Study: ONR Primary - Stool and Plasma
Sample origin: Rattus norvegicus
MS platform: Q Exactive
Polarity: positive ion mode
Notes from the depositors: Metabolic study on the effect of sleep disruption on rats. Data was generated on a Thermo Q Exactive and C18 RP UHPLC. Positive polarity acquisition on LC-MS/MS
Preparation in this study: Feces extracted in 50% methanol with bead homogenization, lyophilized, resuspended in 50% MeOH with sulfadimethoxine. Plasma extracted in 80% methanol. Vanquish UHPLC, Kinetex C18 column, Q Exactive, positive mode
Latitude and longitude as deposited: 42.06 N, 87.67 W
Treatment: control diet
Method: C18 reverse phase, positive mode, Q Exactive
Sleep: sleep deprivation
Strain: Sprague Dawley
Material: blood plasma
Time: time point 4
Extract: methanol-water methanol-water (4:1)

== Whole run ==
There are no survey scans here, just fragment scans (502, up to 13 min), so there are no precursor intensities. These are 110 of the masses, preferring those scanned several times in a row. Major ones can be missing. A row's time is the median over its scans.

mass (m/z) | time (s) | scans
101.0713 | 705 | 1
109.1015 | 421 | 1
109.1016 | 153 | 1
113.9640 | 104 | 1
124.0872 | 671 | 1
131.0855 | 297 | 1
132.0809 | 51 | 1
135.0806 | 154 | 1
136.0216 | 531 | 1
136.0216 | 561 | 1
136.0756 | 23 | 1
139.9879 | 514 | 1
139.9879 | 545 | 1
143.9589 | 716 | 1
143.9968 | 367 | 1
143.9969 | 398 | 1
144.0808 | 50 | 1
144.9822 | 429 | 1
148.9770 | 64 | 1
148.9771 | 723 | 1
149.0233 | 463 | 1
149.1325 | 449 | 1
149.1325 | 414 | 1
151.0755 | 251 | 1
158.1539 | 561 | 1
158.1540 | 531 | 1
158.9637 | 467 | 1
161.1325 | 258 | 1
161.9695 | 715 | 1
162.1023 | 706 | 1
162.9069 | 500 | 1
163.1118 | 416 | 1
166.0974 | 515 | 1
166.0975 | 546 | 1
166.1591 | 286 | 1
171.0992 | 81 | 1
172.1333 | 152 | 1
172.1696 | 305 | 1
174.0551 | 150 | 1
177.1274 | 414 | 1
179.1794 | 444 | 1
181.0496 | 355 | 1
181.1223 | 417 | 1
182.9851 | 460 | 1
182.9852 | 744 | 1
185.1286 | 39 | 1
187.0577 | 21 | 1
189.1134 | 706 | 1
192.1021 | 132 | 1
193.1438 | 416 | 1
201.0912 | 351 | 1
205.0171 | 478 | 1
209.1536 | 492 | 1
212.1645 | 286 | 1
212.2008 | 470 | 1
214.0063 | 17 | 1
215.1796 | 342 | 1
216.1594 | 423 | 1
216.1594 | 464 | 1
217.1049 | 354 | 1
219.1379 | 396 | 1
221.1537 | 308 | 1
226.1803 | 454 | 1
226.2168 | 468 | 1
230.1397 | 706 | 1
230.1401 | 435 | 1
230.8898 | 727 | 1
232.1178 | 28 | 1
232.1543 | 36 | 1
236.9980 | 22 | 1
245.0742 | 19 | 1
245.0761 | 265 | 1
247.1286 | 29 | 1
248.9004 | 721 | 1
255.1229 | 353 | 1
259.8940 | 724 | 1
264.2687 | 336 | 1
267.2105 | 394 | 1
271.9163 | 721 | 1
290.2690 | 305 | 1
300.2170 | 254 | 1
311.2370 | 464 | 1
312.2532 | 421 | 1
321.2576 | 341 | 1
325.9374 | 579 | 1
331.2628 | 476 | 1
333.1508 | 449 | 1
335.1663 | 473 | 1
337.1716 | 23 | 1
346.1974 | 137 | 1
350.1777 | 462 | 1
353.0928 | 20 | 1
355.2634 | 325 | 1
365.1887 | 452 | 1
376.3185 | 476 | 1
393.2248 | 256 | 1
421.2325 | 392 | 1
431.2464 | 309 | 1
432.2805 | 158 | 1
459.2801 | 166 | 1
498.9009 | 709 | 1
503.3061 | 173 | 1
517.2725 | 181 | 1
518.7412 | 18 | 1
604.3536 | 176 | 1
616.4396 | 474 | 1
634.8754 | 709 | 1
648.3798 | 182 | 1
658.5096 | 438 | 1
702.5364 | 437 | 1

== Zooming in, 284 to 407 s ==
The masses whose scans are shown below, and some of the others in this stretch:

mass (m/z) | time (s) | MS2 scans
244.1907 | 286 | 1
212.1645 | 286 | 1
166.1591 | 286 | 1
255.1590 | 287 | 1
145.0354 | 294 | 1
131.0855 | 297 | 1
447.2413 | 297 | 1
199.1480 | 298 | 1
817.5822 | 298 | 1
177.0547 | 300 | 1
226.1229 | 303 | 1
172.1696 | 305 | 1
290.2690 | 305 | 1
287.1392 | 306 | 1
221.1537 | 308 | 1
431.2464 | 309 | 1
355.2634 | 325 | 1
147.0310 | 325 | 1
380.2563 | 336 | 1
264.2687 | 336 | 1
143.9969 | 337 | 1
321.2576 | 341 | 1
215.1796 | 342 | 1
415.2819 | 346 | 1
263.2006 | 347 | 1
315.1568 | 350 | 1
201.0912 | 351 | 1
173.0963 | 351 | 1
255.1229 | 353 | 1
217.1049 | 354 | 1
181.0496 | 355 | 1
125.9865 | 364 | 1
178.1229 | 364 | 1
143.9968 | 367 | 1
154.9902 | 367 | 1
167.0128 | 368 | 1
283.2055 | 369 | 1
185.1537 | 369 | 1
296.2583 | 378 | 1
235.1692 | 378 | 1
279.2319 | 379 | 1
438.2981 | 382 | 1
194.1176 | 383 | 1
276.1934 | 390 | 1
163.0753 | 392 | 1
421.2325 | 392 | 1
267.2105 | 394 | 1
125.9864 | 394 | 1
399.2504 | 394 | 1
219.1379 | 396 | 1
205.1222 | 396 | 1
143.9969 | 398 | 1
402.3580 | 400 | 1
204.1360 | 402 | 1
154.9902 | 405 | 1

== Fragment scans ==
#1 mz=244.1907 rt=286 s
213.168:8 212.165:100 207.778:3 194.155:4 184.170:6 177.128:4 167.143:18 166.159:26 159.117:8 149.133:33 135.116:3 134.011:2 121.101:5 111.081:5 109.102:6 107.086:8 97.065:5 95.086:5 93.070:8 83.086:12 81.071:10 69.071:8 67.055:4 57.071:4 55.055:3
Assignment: C13H26NO3+; most likely C13H25NO3 as [M+H]+. No structure assigned. Estimated probability 0.98. Class: Fatty Acyls.

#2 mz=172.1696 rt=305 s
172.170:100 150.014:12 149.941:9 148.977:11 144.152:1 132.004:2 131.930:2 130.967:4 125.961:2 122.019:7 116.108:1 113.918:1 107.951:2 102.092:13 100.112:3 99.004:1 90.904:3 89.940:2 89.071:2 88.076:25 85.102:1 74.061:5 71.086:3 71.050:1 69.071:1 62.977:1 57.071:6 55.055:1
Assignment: C10H22NO+; most likely C10H21NO as [M+H]+. No structure assigned. Estimated probability 0.99.
Candidates for C10H21NO [M+H]+, with the chance of each:
  Decanamide, CCCCCCCCCC(N)=O, p=0.48
  none of these, p=0.52

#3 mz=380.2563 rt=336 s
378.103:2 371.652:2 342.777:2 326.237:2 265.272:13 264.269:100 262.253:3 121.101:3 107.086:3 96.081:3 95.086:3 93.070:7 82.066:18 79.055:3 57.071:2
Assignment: Lipid SPBP 18:1;O2 (C18H38NO5P, [M+H]+), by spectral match.

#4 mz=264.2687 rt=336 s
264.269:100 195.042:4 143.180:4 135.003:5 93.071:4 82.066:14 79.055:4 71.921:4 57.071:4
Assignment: Ion formula C18H34N+; adduct and structure open. Estimated probability 0.94.
Candidates for C18H33N [M+H]+, with the chance of each:
  5-methyl-4-[(Z)-tridec-5-enyl]-3,4-dihydro-2H-pyrrole, CCCCCCCC=CCCCCC1CCN=C1C, p=0.11
  5-methyl-4-tridec-7-enyl-3,4-dihydro-2H-pyrrole, CCCCCC=CCCCCCCC1CCN=C1C, p=0.08
  none of these, p=0.81

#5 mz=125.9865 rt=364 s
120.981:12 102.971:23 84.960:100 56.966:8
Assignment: Probably not a sample metabolite as such: calcium adduct ion, CaC3H4NO2+. Estimated probability 0.65.

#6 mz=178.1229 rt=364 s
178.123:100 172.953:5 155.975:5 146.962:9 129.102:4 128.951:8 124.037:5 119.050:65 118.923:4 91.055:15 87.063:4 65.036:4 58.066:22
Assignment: Ion formula C11H16NO+; adduct and structure open. A better scan would help confirm this. Estimated probability 0.98.
Candidates for C11H16NO [M]+, with the chance of each:
  (2-formylphenyl)methyl-trimethylazanium, C[N+](C)(C)Cc1ccccc1C=O, p=0.21
  trimethyl(phenacyl)azanium, C[N+](C)(C)CC(=O)c1ccccc1, p=0.12
  (3-formylphenyl)methyl-trimethylazanium, C[N+](C)(C)Cc1cccc(C=O)c1, p=0.09
  (4-formylphenyl)methyl-trimethylazanium, C[N+](C)(C)Cc1ccc(C=O)cc1, p=0.05
  none of these, p=0.53

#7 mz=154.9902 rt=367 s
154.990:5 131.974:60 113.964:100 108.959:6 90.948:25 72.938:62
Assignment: Reads as inorganic or metal-containing ion. Estimated probability 0.80.

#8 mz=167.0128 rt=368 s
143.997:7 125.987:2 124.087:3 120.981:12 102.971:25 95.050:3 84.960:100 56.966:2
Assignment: Reads as inorganic or metal-containing ion. Estimated probability 0.80.

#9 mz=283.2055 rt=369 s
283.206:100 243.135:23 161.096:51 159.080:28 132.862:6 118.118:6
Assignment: Ion formula probably C20H27O+. Estimated probability 0.51.

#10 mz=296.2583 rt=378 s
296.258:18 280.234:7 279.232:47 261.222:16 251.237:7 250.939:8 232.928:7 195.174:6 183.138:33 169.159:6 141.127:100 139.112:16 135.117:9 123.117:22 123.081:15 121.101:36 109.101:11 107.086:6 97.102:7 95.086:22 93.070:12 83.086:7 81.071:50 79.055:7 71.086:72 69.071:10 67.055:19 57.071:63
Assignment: C18H34NO2+; most likely C18H30O2 as [M+NH4]+. No structure assigned. Estimated probability 0.70.

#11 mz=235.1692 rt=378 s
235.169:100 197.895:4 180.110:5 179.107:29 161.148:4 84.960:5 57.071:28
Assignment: [M+H]+ of C15H22O2; best candidate, uncertain: 3,5-Ditert-butyl-4-hydroxybenzaldehyde, CC(C)(C)c1cc(C=O)cc(C(C)(C)C)c1O. Estimated probability 0.68.
Candidates for C15H22O2 [M+H]+, with the chance of each:
  3,5-Ditert-butyl-4-hydroxybenzaldehyde, CC(C)(C)c1cc(C=O)cc(C(C)(C)C)c1O, p=0.68
  3,5-Di-tert-butylsalicylaldehyde, CC(C)(C)c1cc(C=O)c(O)c(C(C)(C)C)c1, p=0.19
  3,5-Di-tert-butylbenzoic acid, CC(C)(C)c1cc(C(=O)O)cc(C(C)(C)C)c1, p=0.03
  none of these, p=0.10

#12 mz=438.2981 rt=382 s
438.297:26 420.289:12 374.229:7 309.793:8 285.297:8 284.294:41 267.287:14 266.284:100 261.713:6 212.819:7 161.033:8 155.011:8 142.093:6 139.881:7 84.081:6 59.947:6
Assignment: C21H45NO6P+; most likely C21H44NO6P as [M+H]+. No structure assigned. A better scan would help confirm this. Estimated probability 0.91.
Candidates for C21H44NO6P [M+H]+, with the chance of each:
  CCCCCCCCCCCCCCC=CNCCOP(=O)(O)OCC(O)CO (in silico), p=0.06
  CCCCCCCCCCCCCCC=COCC(CO)OP(=O)(O)OCCN, p=0.05
  none of these, p=0.89

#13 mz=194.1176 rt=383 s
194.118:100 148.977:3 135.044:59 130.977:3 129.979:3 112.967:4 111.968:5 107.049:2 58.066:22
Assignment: [M]+ of C11H16NO2; best candidate, uncertain: (4-carboxyphenyl)methyl-trimethylazanium, C[N+](C)(C)Cc1ccc(C(=O)O)cc1. Estimated probability 0.58.
Candidates for C11H16NO2 [M]+, with the chance of each:
  (4-carboxyphenyl)methyl-trimethylazanium, C[N+](C)(C)Cc1ccc(C(=O)O)cc1, p=0.58
  (3-carboxyphenyl)methyl-trimethylazanium, C[N+](C)(C)Cc1cccc(C(=O)O)c1, p=0.06
  none of these, p=0.36

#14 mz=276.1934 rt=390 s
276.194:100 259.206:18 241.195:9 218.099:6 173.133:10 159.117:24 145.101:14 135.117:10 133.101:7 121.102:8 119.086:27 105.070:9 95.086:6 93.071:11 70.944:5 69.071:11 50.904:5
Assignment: By mass alone: 135.117 C10H15+, 121.102 C9H13+, 95.086 C7H11+, 93.071 C7H9+, 69.071 C5H9+.

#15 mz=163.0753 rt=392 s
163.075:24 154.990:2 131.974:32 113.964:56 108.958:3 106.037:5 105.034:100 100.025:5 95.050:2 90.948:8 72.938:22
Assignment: Ion formula C10H11O2+; adduct and structure open.

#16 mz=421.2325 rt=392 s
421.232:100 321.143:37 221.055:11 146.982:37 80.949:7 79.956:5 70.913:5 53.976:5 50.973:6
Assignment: [M+Na]+ of C18H39O7P, probably Tri(butoxyethyl)phosphate, CCCCOCCOP(=O)(OCCOCCCC)OCCOCCCC.

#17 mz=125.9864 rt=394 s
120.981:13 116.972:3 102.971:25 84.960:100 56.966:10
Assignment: Probably not a sample metabolite as such: calcium adduct ion, CaC3H4NO2+. Estimated probability 0.65.

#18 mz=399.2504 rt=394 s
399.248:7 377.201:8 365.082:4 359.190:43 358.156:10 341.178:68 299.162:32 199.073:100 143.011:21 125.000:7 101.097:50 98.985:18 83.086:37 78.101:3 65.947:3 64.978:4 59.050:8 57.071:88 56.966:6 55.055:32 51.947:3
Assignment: Appears at about the same time as scan 16, and together they fit one molecule, C18H39O7P, as [M+Na]+ there and [M+H]+ here. [M+H]+ of C18H39O7P; best candidate, uncertain: Tri(butoxyethyl)phosphate, CCCCOCCOP(=O)(OCCOCCCC)OCCOCCCC. Estimated probability 0.65.
Candidates for C18H39O7P [M+H]+, with the chance of each:
  Tri(butoxyethyl)phosphate, CCCCOCCOP(=O)(OCCOCCCC)OCCOCCCC, p=0.65
  tris(2-butan-2-yloxyethyl) phosphate, CCC(C)OCCOP(=O)(OCCOC(C)CC)OCCOC(C)CC, p=0.05
  tris[2-(2-methylpropoxy)ethyl] phosphate, CC(C)COCCOP(=O)(OCCOCC(C)C)OCCOCC(C)C, p=0.05
  none of these, p=0.25

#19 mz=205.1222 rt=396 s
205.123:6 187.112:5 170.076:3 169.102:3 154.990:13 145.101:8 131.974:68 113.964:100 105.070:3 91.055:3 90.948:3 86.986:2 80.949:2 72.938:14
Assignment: Reads as inorganic or metal-containing ion. Estimated probability 0.80.

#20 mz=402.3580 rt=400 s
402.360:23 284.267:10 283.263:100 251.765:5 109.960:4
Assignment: Ion formula C23H48NO4+; adduct and structure open. Estimated probability 0.96.

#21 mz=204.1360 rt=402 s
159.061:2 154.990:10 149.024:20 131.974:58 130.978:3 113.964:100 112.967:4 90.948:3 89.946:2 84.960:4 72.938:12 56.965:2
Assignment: Ion formula C11H19NNaO+; adduct and structure open. Another ion of the same compound would help confirm this. Some main peaks are unassigned, so the spectrum may be mixed.

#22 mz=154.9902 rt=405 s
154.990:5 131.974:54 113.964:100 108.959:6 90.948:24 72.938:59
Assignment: Reads as inorganic or metal-containing ion. Estimated probability 0.80.

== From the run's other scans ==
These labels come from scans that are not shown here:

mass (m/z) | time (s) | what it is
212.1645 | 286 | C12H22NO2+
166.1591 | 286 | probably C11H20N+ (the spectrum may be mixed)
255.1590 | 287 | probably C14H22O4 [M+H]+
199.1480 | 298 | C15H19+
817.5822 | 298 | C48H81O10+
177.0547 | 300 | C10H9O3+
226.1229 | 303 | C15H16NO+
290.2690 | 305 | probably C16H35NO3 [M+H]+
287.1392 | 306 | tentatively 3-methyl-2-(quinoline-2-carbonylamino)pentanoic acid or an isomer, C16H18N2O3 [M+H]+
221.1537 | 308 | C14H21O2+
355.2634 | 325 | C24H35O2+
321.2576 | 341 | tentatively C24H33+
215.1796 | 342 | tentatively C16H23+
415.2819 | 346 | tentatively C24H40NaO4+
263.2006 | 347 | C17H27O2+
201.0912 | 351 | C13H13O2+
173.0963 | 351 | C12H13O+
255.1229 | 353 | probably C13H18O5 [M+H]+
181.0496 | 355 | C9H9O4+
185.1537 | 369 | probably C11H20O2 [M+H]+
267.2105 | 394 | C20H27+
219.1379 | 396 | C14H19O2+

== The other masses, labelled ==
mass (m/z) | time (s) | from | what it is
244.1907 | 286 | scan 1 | probably C13H25NO3 [M+H]+
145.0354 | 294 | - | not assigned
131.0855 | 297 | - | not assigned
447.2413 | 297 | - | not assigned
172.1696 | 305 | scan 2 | probably C10H21NO [M+H]+
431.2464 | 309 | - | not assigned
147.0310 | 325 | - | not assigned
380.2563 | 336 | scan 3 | putatively SPBP 18:1;O2, C18H38NO5P [M+H]+
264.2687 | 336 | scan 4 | C18H34N+
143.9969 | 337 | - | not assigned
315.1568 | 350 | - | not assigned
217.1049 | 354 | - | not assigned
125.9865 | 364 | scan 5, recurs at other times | probably a calcium adduct ion (perhaps background, or a peak's tail)
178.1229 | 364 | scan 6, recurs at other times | probably C11H16NO+ (perhaps background, or a peak's tail)
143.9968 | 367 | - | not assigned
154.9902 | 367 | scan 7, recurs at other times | probably an inorganic or metal-containing ion (perhaps background, or a peak's tail)
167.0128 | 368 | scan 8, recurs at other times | probably an inorganic or metal-containing ion (perhaps background, or a peak's tail)
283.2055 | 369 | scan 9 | tentatively C20H27O+
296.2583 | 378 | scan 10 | probably C18H30O2 [M+NH4]+
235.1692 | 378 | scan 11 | tentatively 3,5-Ditert-butyl-4-hydroxybenzaldehyde, C15H22O2 [M+H]+, usually a lab contaminant
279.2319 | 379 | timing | probably [M+H]+ of the molecule that gives 296.2583 (C18H30O2)
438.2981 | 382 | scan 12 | probably C21H44NO6P [M+H]+
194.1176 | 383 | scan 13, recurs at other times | tentatively (4-carboxyphenyl)methyl-trimethylazanium, C11H16NO2 [M]+, usually a lab contaminant (perhaps background, or a peak's tail)
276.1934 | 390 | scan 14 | not assigned
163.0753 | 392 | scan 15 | probably C10H11O2+
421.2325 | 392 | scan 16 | likely Tri(butoxyethyl)phosphate, C18H39O7P [M+Na]+, usually a lab contaminant
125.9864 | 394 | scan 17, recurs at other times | probably a calcium adduct ion (perhaps background, or a peak's tail)
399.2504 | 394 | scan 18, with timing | probably [M+H]+ of the molecule that gives 421.2325 (likely Tri(butoxyethyl)phosphate), usually a lab contaminant
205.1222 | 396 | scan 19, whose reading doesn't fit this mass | not assigned
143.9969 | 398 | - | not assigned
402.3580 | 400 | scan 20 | C23H48NO4+
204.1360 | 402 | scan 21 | probably C11H19NNaO+ (the spectrum may be mixed)
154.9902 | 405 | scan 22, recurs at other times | probably an inorganic or metal-containing ion (perhaps background, or a peak's tail)

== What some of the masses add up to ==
- At 378 s, 2 masses probably come from one molecule, C18H30O2: 296.2583 [M+NH4]+ and 279.2319 [M+H]+.
- At 392 s, 2 masses probably come from one molecule, likely Tri(butoxyethyl)phosphate (C18H39O7P), usually a lab contaminant: 421.2325 [M+Na]+ and 399.2504 [M+H]+.